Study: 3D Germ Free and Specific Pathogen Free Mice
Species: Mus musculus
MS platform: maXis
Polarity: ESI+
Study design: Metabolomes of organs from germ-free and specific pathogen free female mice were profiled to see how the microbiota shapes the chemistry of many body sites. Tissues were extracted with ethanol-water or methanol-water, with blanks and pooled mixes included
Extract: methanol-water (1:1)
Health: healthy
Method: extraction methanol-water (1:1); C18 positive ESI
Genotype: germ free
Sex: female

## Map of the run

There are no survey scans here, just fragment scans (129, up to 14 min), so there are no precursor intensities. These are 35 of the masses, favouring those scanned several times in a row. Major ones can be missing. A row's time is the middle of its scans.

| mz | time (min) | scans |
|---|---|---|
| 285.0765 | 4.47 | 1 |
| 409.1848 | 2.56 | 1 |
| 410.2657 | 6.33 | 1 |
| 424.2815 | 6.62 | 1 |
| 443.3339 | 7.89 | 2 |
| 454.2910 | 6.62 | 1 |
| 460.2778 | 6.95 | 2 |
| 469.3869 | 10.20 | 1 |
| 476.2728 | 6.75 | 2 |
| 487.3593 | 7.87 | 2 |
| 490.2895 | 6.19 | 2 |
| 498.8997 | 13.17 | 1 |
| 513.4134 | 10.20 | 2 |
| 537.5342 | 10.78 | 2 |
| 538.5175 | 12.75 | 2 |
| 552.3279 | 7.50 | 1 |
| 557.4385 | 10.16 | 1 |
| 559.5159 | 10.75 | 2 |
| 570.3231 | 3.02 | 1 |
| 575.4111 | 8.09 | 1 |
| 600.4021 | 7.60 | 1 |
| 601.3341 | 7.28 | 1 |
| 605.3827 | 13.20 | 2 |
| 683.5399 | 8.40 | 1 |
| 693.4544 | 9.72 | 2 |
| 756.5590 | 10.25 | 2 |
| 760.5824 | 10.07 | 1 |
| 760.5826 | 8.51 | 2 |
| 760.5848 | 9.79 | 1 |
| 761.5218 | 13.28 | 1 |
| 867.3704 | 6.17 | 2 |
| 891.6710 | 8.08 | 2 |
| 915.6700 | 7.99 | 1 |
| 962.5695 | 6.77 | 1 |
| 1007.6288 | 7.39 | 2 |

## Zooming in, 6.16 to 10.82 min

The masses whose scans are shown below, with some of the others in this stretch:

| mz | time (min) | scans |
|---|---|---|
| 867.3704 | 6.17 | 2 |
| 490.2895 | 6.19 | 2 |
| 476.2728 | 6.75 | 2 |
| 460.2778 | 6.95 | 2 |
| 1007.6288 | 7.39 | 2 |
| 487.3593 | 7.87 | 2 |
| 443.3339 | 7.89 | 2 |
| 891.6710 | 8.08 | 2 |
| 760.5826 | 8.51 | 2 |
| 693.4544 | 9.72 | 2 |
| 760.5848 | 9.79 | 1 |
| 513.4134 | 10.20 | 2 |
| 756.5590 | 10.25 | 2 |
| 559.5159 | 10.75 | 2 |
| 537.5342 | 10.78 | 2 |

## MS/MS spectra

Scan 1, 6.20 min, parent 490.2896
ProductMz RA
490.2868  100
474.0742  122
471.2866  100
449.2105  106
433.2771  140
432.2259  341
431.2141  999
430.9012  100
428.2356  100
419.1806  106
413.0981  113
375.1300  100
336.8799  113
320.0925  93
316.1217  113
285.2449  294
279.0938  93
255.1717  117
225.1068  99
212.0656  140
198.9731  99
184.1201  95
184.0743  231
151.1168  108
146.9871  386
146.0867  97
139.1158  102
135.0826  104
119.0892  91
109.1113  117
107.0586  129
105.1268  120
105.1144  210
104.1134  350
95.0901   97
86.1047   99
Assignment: Best ion formula, uncertain: C22H46NNaO7P+.

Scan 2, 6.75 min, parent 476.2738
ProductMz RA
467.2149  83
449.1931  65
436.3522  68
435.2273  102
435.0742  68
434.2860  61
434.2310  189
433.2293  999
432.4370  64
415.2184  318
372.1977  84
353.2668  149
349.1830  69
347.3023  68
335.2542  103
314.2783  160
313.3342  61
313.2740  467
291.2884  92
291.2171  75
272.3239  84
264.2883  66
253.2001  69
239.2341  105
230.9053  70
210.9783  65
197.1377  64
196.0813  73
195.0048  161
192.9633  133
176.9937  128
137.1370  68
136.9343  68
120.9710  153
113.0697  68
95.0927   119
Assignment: The ion is C21H44NNaO7P+.

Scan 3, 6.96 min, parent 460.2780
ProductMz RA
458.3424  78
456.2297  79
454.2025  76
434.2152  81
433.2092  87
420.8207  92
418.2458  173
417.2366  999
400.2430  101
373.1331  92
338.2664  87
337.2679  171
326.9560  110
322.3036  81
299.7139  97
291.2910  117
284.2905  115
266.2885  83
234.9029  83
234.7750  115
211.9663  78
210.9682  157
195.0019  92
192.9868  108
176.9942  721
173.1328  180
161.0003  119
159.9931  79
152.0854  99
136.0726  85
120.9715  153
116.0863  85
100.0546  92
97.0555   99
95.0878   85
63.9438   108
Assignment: A weak lead: LPE O-16:1, C21H44NO6P, [M+Na]+.

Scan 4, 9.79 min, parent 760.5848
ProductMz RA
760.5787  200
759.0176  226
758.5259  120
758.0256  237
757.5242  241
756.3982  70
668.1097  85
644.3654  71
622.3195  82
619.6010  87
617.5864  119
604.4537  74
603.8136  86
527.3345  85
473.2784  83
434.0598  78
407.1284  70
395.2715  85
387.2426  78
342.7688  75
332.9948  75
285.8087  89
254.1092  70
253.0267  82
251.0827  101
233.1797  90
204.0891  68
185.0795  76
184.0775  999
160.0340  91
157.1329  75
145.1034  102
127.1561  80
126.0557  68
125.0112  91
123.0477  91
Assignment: The ion is C42H83NO8P+.

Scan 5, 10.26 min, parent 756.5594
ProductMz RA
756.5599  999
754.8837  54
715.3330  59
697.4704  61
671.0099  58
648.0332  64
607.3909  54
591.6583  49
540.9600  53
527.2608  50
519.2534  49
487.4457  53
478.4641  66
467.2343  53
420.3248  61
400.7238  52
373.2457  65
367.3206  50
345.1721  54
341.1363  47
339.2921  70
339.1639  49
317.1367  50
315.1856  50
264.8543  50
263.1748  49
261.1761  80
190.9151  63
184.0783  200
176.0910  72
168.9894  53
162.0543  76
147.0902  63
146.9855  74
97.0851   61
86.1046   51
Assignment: The ion is C40H79NNaO10+. Another ion of the same compound would help confirm this.

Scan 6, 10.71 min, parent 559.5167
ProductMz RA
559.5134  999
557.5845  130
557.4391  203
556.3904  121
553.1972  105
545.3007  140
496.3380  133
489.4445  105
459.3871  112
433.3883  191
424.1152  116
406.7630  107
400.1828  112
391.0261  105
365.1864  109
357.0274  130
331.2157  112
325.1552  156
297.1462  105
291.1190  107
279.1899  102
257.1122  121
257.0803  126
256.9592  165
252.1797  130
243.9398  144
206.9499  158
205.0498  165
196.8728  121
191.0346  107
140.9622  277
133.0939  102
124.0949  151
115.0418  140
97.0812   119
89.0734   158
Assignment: Best ion formula, uncertain: C34H68N2NaO2+. Another ion of the same compound would help confirm this. Some main peaks are unassigned, so the spectrum may be mixed.

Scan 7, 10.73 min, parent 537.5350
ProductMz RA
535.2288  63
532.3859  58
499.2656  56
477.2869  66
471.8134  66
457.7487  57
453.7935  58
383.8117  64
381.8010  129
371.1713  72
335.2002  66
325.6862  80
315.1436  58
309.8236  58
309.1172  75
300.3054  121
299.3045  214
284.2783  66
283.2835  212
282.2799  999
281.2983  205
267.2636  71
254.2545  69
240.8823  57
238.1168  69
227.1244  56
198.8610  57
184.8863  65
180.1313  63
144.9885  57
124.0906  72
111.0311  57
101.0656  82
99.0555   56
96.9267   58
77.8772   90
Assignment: Best ion formula, uncertain: C34H69N2O2+. (p = 0.88). Likely class: Fatty Acyls.
Fragment ions:
- m/z 99.0555 C4H7N2O+
- m/z 282.2799 C18H36NO+
- m/z 299.3045 C18H39N2O+
Ranked candidates for C34H68N2O2 [M+H]+:
- 38% N-[2-(hexadecanoylamino)ethyl]hexadecanamide, CCCCCCCCCCCCCCCC(=O)NCCNC(=O)CCCCCCCCCCCCCCC
- 4% 2-hexyl-N-[2-(2-hexyldecanoylamino)ethyl]decanamide, CCCCCCCCC(CCCCCC)C(=O)NCCNC(=O)C(CCCCCC)CCCCCCCC
- 58% none of these

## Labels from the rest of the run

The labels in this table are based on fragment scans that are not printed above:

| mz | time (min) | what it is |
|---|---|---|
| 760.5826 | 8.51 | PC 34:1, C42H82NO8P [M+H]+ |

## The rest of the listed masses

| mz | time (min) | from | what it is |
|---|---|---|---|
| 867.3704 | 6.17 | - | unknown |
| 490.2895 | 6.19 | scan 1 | tentatively C22H46NNaO7P+ |
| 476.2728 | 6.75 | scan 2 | probably C21H44NNaO7P+ |
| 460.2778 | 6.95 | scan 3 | tentatively LPE O-16:1, C21H44NO6P [M+Na]+ |
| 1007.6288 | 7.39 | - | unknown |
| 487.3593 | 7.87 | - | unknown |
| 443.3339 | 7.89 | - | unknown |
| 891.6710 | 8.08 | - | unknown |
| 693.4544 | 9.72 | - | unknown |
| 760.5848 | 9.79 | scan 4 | probably C42H83NO8P+ |
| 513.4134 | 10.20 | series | probably a PEG-type polymer or detergent, in a series 44.026 Da apart in neutral mass |
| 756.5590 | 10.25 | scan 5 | probably C40H79NNaO10+ |
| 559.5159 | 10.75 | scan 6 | tentatively C34H68N2NaO2+ (the spectrum may be mixed) |
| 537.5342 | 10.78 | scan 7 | tentatively C34H69N2O2+ |